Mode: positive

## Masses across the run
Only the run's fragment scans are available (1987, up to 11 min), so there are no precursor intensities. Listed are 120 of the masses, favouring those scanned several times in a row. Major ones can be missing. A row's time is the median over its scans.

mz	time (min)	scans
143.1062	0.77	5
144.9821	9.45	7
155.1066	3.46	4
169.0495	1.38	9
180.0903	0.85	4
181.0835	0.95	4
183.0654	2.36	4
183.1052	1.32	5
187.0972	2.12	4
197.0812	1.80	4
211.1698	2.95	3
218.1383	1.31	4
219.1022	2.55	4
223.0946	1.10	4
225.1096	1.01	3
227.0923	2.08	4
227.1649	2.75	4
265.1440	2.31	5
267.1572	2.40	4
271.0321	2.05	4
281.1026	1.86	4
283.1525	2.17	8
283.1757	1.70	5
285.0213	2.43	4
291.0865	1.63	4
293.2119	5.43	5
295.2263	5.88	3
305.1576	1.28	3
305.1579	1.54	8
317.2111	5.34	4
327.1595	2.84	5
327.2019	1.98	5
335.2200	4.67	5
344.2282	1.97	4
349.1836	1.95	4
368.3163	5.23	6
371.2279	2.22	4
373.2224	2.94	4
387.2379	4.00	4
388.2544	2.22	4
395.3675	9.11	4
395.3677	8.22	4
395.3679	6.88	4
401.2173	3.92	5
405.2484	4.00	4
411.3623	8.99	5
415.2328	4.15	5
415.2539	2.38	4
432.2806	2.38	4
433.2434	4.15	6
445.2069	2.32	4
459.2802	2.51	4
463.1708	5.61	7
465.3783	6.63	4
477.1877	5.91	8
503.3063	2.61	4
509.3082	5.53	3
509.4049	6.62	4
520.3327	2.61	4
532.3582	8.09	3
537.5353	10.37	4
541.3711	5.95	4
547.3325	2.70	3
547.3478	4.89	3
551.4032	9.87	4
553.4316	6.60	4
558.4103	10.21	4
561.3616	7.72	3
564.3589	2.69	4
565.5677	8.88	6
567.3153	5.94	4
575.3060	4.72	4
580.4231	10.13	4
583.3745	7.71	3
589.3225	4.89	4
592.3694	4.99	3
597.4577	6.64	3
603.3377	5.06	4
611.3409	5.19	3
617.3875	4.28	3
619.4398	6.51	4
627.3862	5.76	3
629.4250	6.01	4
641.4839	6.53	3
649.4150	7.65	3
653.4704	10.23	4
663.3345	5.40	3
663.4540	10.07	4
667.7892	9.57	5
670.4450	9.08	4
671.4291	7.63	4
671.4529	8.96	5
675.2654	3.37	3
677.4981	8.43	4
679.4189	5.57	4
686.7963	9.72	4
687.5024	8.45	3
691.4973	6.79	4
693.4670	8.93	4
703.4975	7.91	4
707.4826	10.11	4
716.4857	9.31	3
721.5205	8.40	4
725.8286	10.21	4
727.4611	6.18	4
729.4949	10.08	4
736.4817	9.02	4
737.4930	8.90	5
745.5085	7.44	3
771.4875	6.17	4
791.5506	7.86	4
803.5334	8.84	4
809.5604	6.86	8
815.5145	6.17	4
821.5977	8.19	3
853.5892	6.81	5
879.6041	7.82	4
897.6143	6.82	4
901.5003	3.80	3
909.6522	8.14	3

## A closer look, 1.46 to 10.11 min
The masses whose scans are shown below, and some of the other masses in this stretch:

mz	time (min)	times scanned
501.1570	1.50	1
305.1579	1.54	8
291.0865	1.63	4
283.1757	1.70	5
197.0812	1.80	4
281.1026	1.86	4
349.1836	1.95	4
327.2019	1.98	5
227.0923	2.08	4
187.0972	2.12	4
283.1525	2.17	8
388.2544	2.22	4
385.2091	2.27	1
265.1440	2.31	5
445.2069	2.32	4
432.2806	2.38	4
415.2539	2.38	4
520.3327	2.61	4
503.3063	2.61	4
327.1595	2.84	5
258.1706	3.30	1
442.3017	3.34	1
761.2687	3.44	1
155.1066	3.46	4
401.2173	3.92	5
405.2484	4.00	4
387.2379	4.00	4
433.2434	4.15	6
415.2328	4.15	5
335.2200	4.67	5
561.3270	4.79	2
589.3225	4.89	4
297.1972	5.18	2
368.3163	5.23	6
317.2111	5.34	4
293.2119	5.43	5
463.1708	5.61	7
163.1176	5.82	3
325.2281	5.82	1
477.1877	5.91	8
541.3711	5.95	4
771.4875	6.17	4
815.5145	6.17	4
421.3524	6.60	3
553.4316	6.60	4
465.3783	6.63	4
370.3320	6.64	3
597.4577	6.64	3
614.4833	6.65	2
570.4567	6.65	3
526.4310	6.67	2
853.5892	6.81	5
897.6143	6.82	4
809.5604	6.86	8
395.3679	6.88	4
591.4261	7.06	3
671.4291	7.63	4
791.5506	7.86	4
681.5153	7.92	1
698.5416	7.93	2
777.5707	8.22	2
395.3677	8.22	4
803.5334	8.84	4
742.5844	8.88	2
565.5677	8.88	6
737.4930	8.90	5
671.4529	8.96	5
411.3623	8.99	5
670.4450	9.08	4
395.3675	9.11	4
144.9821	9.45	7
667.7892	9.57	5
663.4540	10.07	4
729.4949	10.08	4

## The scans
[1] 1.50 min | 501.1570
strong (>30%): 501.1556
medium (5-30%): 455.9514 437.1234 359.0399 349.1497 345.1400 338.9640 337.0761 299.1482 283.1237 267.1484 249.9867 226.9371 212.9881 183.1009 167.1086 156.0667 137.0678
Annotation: Best ion formula, uncertain: C20H30NaO13+. A better scan would help confirm this.

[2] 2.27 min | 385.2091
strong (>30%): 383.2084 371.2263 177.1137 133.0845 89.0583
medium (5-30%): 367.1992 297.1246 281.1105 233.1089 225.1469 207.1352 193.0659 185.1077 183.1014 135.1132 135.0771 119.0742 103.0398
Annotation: Losses from the precursor: H2O to 367.1992. By mass alone: 135.1132 C5H15N2O2+.

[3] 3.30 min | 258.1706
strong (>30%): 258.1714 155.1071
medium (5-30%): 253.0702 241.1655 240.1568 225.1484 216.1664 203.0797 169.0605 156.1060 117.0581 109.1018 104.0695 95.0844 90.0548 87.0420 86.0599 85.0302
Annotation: Composition C13H24NO4+; not identified further.
Assigned peaks: 86.0599 C4H8NO+ | 90.0548 C3H8NO2+ | 109.1018 C8H13+ | 155.1071 C9H15O2+ | 258.1714 precursor

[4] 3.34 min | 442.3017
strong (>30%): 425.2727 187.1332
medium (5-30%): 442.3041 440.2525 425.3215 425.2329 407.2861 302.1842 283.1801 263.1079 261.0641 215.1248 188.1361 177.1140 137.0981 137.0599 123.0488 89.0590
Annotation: Candidate ion formulas, none certain: C20H44NO9+ 0.53. If right, neutral C20H40O9, [M+NH4]+. Assuming C20H44NO9+: assigned ions: 425.2727 C20H41O9+, 187.1332 C10H19O3+, 137.0599 C8H9O2+, 89.0590 C4H9O2+.

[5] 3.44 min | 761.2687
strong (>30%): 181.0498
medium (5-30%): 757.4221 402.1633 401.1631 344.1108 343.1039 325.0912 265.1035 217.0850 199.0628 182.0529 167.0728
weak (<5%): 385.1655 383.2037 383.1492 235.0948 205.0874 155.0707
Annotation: C37H45O17+; most likely C37H44O17 as [M+H]+. No structure assigned. Likely class: Lignan glycosides.
Assigned peaks: 155.0707 C8H11O3+ | 181.0498 C9H9O4+ | 217.0850 C13H13O3+ | 325.0912 C15H17O8+ | 344.1108 C15H20O9+• | 383.1492 C22H23O6+
Candidates for C37H44O17 [M+H]+, with the chance of each: COc1cc(C(=O)OCC2OC(Oc3c(OC)cc(C4OCC5C(c6cc(OC)c(O)c(OC)c6)OCC45)cc3OC)C(O)C(O)C2O)cc(OC)c1O (in silico) (21%) | other (79%)

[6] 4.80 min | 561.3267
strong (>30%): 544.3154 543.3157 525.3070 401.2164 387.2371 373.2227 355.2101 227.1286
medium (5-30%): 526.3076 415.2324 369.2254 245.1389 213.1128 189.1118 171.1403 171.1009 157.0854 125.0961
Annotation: Composition C28H49O11+; not identified further.
Assigned peaks: 125.0961 C8H13O+ | 157.0854 C8H13O3+ | 171.1009 C9H15O3+ | 189.1118 C9H17O4+ | 213.1128 C11H17O4+ | 227.1286 C12H19O4+ | 245.1389 C12H21O5+ | 355.2101 C19H31O6+ | 373.2227 C19H33O7+ | 387.2371 C20H35O7+ | 401.2164 C20H33O8+ | 415.2324 C21H35O8+ | 525.3070 C28H45O9+ | 543.3157 C28H47O10+

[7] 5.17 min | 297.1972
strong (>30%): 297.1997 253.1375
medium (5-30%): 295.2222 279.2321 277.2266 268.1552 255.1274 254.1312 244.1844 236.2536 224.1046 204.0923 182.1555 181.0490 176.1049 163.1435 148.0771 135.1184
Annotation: Unknown.

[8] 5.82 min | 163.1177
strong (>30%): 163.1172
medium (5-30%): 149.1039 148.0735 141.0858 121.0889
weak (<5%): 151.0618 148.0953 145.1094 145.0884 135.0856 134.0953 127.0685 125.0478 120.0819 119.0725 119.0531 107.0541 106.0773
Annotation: Losses from the precursor: C2H4 to 135.0856, C4H8 to 107.0541.

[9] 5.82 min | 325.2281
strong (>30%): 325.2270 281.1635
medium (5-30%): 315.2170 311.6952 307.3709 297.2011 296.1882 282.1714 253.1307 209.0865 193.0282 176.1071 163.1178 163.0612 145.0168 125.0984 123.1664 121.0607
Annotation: Best ion formula, uncertain: C21H29N2O+.

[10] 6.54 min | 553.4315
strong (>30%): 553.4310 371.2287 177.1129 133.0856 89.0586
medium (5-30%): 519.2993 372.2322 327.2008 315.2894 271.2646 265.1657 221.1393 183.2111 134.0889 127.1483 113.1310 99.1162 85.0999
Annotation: C29H61O9+; most likely C29H60O9 as [M+H]+. No structure assigned. Likely class: Organooxygen compounds.
Assigned peaks: 99.1162 C7H15+ | 127.1483 C9H19+ | 133.0856 C6H13O3+ | 177.1129 C8H17O4+ | 183.2111 C13H27+ | 221.1393 C10H21O5+ | 265.1657 C12H25O6+ | 315.2894 C19H39O3+ | 327.2008 C14H31O8+ | 371.2287 C16H35O9+ | 553.4310 precursor
Candidates for C29H60O9 [M+H]+, with the chance of each: CCCCCCCCCCCCCOCCOCCOCCOCCOCCOCCOCCOCCO (36%) | CC(C)CCCCCCCCCCOCCOCCOCCOCCOCCOCCOCCOCCO (5%) | other (59%)

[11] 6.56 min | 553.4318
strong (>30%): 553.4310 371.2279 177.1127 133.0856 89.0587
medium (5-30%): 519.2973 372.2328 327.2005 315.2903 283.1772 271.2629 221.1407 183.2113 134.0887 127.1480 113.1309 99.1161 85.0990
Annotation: C29H61O9+; most likely C29H60O9 as [M+H]+. No structure assigned. Likely class: Organooxygen compounds.
Assigned peaks: 89.0587 C4H9O2+ | 99.1161 C7H15+ | 127.1480 C9H19+ | 133.0856 C6H13O3+ | 177.1127 C8H17O4+ | 183.2113 C13H27+ | 271.2629 C17H35O2+ | 315.2903 C19H39O3+ | 327.2005 C14H31O8+ | 371.2279 C16H35O9+ | 553.4310 precursor
Candidates for C29H60O9 [M+H]+, with the chance of each: CCCCCCCCCCCCCOCCOCCOCCOCCOCCOCCOCCOCCO (36%) | CC(C)CCCCCCCCCCOCCOCCOCCOCCOCCOCCOCCOCCO (5%) | other (59%)

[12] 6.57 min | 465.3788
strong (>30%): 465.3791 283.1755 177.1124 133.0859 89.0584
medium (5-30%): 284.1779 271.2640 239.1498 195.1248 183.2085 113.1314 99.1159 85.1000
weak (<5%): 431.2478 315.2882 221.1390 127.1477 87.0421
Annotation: C25H53O7+; most likely C25H52O7 as [M+H]+. No structure assigned.
Assigned peaks: 99.1159 C7H15+ | 239.1498 C10H23O6+ | 271.2640 C17H35O2+ | 283.1755 C12H27O7+ | 315.2882 C19H39O3+ | 465.3791 precursor
Candidates for C25H52O7 [M+H]+, with the chance of each: CCCCCCCCCCCCCOCCOCCOCCOCCOCCOCCO (34%) | CC(C)CCCCCCCCCCOCCOCCOCCOCCOCCOCCO (13%) | other (53%)

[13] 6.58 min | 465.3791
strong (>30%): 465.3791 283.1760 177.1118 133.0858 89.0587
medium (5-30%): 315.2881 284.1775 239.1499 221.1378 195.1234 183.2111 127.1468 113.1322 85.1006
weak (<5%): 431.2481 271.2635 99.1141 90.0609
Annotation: C25H53O7+; most likely C25H52O7 as [M+H]+. No structure assigned.
Assigned peaks: 85.1006 C6H13+ | 113.1322 C8H17+ | 183.2111 C13H27+ | 195.1234 C8H19O5+ | 239.1499 C10H23O6+ | 271.2635 C17H35O2+ | 283.1760 C12H27O7+ | 315.2881 C19H39O3+ | 465.3791 precursor
Candidates for C25H52O7 [M+H]+, with the chance of each: CCCCCCCCCCCCCOCCOCCOCCOCCOCCOCCO (34%) | CC(C)CCCCCCCCCCOCCOCCOCCOCCOCCOCCO (13%) | other (53%)

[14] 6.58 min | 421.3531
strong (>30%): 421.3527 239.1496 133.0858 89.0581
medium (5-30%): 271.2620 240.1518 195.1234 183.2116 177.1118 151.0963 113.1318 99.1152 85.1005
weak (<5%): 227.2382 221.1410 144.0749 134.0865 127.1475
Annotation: C23H49O6+; most likely C23H48O6 as [M+H]+. No structure assigned. Likely class: Organooxygen compounds.
Assigned peaks: 85.1005 C6H13+ | 113.1318 C8H17+ | 151.0963 C6H15O4+ | 183.2116 C13H27+ | 195.1234 C8H19O5+ | 239.1496 C10H23O6+ | 271.2620 C17H35O2+ | 421.3527 precursor
Candidates for C23H48O6 [M+H]+, with the chance of each: 2-[2-[2-[2-(2-tridecoxyethoxy)ethoxy]ethoxy]ethoxy]ethanol, CCCCCCCCCCCCCOCCOCCOCCOCCOCCO (46%) | CC(C)CC(C)CC(C)CC(C)COCCOCCOCCOCCOCCO (4%) | CC(C)CC(C)CCCC(C)CCOCCOCCOCCOCCOCCO (3%) | other (47%)

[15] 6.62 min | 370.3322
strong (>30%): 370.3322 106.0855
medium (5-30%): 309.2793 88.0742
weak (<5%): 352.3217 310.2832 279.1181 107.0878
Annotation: [M+H]+ of FA 18:1 amide of diethanolamine, C22H43NO3.
Assigned peaks: 106.0855 C4H12NO2+ | 309.2793 C20H37O2+ | 352.3217 C22H42NO2+ | 370.3322 precursor

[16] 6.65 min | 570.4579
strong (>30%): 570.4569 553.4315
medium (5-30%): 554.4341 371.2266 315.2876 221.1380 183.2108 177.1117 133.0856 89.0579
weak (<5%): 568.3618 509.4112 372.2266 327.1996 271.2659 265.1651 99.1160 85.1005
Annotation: Comes out with scan 10, and together they fit one molecule, C29H60O9, as [M+H]+ there and [M+NH4]+ here. The ion is then C29H64NO9+.
Assigned peaks: 85.1005 C6H13+ | 99.1160 C7H15+ | 133.0856 C6H13O3+ | 177.1117 C8H17O4+ | 183.2108 C13H27+ | 221.1380 C10H21O5+ | 265.1651 C12H25O6+ | 371.2266 C16H35O9+ | 553.4315 C29H61O9+ | 570.4569 precursor
Candidates for C29H60O9 [M+NH4]+, with the chance of each: CCCCCCCCCCCCCOCCOCCOCCOCCOCCOCCOCCOCCO (33%) | CC(C)CCCCCCCCCCOCCOCCOCCOCCOCCOCCOCCOCCO (7%) | other (60%)

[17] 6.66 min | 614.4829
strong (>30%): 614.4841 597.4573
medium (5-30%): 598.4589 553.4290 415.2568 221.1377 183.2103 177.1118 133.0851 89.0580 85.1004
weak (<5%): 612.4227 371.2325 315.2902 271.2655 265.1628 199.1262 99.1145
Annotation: Tentatively CCCCCCCCCCOCC(C)OCC(C)OCC(C)OCCOCCOCCOCCOCCOCCO or a related isomer (C31H64O10, [M+NH4]+). Likely class: Organooxygen compounds. A better scan would help confirm this.
Assigned peaks: 85.1004 C6H13+ | 133.0851 C6H13O3+ | 177.1118 C8H17O4+ | 183.2103 C13H27+ | 221.1377 C10H21O5+ | 315.2902 C19H39O3+ | 553.4290 C29H61O9+ | 597.4573 C31H65O10+ | 614.4841 precursor

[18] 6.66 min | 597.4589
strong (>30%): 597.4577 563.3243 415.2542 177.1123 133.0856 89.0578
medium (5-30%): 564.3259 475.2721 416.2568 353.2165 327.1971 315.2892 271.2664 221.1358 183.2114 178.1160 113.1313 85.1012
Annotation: Comes out with scan 17, and together they fit one molecule, C31H64O10, as [M+NH4]+ there and [M+H]+ here. The ion is then C31H65O10+.
Assigned peaks: 85.1012 C6H13+ | 133.0856 C6H13O3+ | 177.1123 C8H17O4+ | 183.2114 C13H27+ | 315.2892 C19H39O3+ | 353.2165 C16H33O8+ | 415.2542 C18H39O10+ | 597.4577 precursor
Candidates for C31H64O10 [M+H]+, with the chance of each: CCCCCCCCCCCCCOCCOCCOCCOCCOCCOCCOCCOCCOCCO (20%) | other (80%)

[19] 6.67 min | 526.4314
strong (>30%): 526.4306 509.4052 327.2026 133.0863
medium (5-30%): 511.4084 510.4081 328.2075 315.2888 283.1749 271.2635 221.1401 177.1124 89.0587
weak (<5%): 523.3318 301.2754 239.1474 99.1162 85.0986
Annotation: C27H60NO8+; most likely C27H56O8 as [M+NH4]+. No structure assigned. Likely class: Organooxygen compounds.
Assigned peaks: 99.1162 C7H15+ | 271.2635 C17H35O2+ | 283.1749 C12H27O7+ | 327.2026 C14H31O8+ | 509.4052 C27H57O8+ | 526.4306 precursor
Candidates for C27H56O8 [M+NH4]+, with the chance of each: CCCCCCCCCCCCCOCCOCCOCCOCCOCCOCCOCCO (23%) | CC(C)CCCCCCCCCCOCCOCCOCCOCCOCCOCCOCCO (16%) | other (61%)

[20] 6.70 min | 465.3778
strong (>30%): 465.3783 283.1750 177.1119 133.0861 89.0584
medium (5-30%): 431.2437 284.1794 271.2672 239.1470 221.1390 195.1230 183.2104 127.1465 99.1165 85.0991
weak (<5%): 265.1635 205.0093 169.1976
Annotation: C25H53O7+; most likely C25H52O7 as [M+H]+. No structure assigned.
Assigned peaks: 99.1165 C7H15+ | 183.2104 C13H27+ | 195.1230 C8H19O5+ | 265.1635 C12H25O6+ | 283.1750 C12H27O7+ | 465.3783 precursor
Candidates for C25H52O7 [M+H]+, with the chance of each: CCCCCCCCCCCCCOCCOCCOCCOCCOCCOCCO (34%) | CC(C)CCCCCCCCCCOCCOCCOCCOCCOCCOCCO (13%) | other (53%)

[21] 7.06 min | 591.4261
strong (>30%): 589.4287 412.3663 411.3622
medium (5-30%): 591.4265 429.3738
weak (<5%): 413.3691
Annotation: C35H59O7+; most likely C35H58O7 as [M+H]+. No structure assigned.
Assigned peaks: 411.3622 C29H47O+ | 429.3738 C29H49O2+ | 591.4265 precursor
Candidates for C35H58O7 [M+H]+, with the chance of each: CCC(CCC(C)C1CCC2C3C(=O)C=C4CC(OC5OC(CO)C(O)C(O)C5O)CCC4(C)C3CCC12C)C(C)C (47%) | other (53%)

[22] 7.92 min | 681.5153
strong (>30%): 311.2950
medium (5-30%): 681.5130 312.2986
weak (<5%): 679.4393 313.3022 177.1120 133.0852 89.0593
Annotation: Tentatively CCCCCCCCCCCCCCCCCC(=O)OCCOCCOCCOCCOCCOCCOCCOCCOCCO or a related isomer (C36H72O11, [M+H]+). Likely class: Fatty Acyls.
Assigned peaks: 133.0852 C6H13O3+ | 311.2950 C20H39O2+ | 681.5130 precursor

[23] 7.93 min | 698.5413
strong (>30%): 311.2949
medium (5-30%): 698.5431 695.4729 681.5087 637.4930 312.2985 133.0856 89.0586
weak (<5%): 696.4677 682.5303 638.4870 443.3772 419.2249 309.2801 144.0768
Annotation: Elutes with scan 22, and together they fit one molecule, C36H72O11, as [M+H]+ there and [M+NH4]+ here. So this ion is probably C36H76NO11+.
Assigned peaks: 133.0856 C6H13O3+ | 311.2949 C20H39O2+ | 698.5431 precursor

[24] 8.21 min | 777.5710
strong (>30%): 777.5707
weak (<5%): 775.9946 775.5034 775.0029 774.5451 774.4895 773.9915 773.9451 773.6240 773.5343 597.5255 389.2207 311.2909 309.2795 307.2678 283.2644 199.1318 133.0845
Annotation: Composition C40H82NaO12+; not identified further. This ion alone may not settle the call.

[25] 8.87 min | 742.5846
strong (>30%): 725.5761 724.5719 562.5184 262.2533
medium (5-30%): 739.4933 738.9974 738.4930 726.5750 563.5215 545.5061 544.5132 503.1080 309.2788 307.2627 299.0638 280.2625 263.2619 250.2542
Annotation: C42H80NO9+; most likely C42H79NO9 as [M+H]+. No structure assigned. Likely class: Sphingolipids.
Assigned peaks: 262.2533 C18H32N+ | 280.2625 C18H34NO+ | 307.2627 C20H35O2+ | 309.2788 C20H37O2+ | 545.5061 C40H65+ | 562.5184 C36H68NO3+ | 724.5719 C42H78NO8+

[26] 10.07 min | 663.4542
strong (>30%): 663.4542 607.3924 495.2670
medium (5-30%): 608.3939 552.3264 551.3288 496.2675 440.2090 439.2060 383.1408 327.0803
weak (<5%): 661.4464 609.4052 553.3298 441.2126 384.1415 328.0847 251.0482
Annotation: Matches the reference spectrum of Tris(2,4-di-tert-butylphenyl)phosphate. Formula C42H63O4P, ion [M+H]+, structure CC(C)(C)c1ccc(OP(=O)(Oc2ccc(C(C)(C)C)cc2C(C)(C)C)Oc2ccc(C(C)(C)C)cc2C(C)(C)C)c(C(C)(C)C)c1. Compound class: Organic acids and derivatives / Organic phosphoric acids and derivatives.
Assigned peaks: 383.1408 C22H24O4P+ | 495.2670 C30H40O4P+ | 551.3288 C34H48O4P+ | 607.3924 C38H56O4P+ | 663.4542 precursor

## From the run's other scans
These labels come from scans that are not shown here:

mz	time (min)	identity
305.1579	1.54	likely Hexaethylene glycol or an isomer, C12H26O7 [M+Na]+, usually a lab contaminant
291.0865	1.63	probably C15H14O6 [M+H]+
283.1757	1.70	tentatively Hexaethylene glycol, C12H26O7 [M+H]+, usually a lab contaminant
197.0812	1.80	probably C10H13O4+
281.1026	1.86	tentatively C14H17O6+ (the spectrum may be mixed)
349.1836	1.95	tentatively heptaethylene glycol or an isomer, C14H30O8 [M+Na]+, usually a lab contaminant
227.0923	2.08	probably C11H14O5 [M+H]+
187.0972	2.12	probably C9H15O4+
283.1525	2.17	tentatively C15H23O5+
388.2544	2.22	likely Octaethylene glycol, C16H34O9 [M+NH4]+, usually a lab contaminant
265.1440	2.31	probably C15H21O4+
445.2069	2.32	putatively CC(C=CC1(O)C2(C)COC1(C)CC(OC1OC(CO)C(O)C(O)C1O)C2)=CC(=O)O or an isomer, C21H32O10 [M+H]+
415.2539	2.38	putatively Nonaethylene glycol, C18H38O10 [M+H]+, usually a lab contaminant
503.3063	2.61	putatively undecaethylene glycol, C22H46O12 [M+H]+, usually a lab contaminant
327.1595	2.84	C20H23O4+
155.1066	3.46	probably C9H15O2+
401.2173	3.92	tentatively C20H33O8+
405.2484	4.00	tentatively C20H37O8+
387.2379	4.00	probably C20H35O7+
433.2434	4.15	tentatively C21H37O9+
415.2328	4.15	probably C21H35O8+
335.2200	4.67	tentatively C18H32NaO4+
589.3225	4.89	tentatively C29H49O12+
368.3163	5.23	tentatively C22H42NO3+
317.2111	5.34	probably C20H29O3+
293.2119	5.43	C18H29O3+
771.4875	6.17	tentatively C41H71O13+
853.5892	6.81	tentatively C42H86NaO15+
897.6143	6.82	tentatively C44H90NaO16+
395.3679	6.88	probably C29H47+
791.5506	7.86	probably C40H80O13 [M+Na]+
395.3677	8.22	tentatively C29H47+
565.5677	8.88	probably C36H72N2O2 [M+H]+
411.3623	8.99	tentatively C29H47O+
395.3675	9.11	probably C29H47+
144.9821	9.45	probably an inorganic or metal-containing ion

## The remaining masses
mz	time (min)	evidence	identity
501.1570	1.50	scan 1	tentatively C20H30NaO13+
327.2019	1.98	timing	probably [M+H]+ of the molecule that gives 349.1836 (tentatively heptaethylene glycol or an isomer), usually a lab contaminant
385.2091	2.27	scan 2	unknown
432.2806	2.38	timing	probably [M+NH4]+ of the molecule that gives 415.2539 (putatively Nonaethylene glycol), usually a lab contaminant
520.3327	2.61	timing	probably [M+NH4]+ of the molecule that gives 503.3063 (putatively undecaethylene glycol), usually a lab contaminant
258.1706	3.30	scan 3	C13H24NO4+
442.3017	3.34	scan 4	unknown
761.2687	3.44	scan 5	probably C37H44O17 [M+H]+
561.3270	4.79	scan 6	C28H49O11+
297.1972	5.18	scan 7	unknown
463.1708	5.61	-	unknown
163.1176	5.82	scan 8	unknown
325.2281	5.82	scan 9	tentatively C21H29N2O+
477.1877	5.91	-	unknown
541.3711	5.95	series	probably a PEG-type polymer or detergent, in a series with steps of C2H4O
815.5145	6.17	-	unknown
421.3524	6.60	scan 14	probably C23H48O6 [M+H]+, in a PEG-type series, so probably a contaminant
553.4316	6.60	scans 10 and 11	probably C29H60O9 [M+H]+, in a PEG-type series, so probably a contaminant
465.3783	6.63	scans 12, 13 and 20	probably C25H52O7 [M+H]+, in a PEG-type series, so probably a contaminant
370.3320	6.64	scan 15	FA 18:1 amide of diethanolamine, C22H43NO3 [M+H]+, usually a lab contaminant
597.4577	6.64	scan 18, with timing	probably [M+H]+ of the molecule that gives 614.4833 (C31H64O10), usually a lab contaminant
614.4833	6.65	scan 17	tentatively CCCCCCCCCCOCC(C)OCC(C)OCC(C)OCCOCCOCCOCCOCCOCCO or an isomer, C31H64O10 [M+NH4]+, usually a lab contaminant
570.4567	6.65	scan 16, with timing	probably [M+NH4]+ of the molecule that gives 553.4316 (C29H60O9), in a PEG-type series, so probably a contaminant
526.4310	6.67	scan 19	probably C27H56O8 [M+NH4]+, in a PEG-type series, so probably a contaminant
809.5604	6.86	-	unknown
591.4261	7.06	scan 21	probably C35H58O7 [M+H]+
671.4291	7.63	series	probably a PEG-type polymer or detergent, in a series with steps of C2H4O
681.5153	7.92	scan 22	tentatively CCCCCCCCCCCCCCCCCC(=O)OCCOCCOCCOCCOCCOCCOCCOCCOCCO or an isomer, C36H72O11 [M+H]+, usually a lab contaminant
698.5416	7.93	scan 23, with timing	probably [M+NH4]+ of the molecule that gives 681.5153 (C36H72O11), usually a lab contaminant
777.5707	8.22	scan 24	probably C40H82NaO12+
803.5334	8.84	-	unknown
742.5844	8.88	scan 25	probably C42H79NO9 [M+H]+
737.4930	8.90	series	probably a PEG-type polymer or detergent, in a series with steps of C2H4O
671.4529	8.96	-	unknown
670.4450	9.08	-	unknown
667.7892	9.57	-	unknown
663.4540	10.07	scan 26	putatively Tris(2,4-di-tert-butylphenyl)phosphate, C42H63O4P [M+H]+, usually a lab contaminant
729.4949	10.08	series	probably a PEG-type polymer or detergent, in a series with steps of C2H4O

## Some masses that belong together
- At 1.95 min, 2 masses probably come from one molecule, tentatively heptaethylene glycol or an isomer (C14H30O8), usually a lab contaminant: 349.1836 [M+Na]+ and 327.2019 [M+H]+.
- At 2.38 min, 2 masses probably come from one molecule, putatively Nonaethylene glycol (C18H38O10), usually a lab contaminant: 415.2539 [M+H]+ and 432.2806 [M+NH4]+.
- At 2.61 min, 2 masses probably come from one molecule, putatively undecaethylene glycol (C22H46O12), usually a lab contaminant: 503.3063 [M+H]+ and 520.3327 [M+NH4]+.
- At 6.60 min, 2 masses probably come from one molecule, C29H60O9, in a PEG-type series, so probably a contaminant: 553.4316 [M+H]+ and 570.4567 [M+NH4]+.
- At 6.65 min, 2 masses probably come from one molecule, tentatively CCCCCCCCCCOCC(C)OCC(C)OCC(C)OCCOCCOCCOCCOCCOCCO or an isomer (C31H64O10), usually a lab contaminant: 614.4833 [M+NH4]+ and 597.4577 [M+H]+.
- At 7.92 min, 2 masses probably come from one molecule, tentatively CCCCCCCCCCCCCCCCCC(=O)OCCOCCOCCOCCOCCOCCOCCOCCOCCO or an isomer (C36H72O11), usually a lab contaminant: 681.5153 [M+H]+ and 698.5416 [M+NH4]+.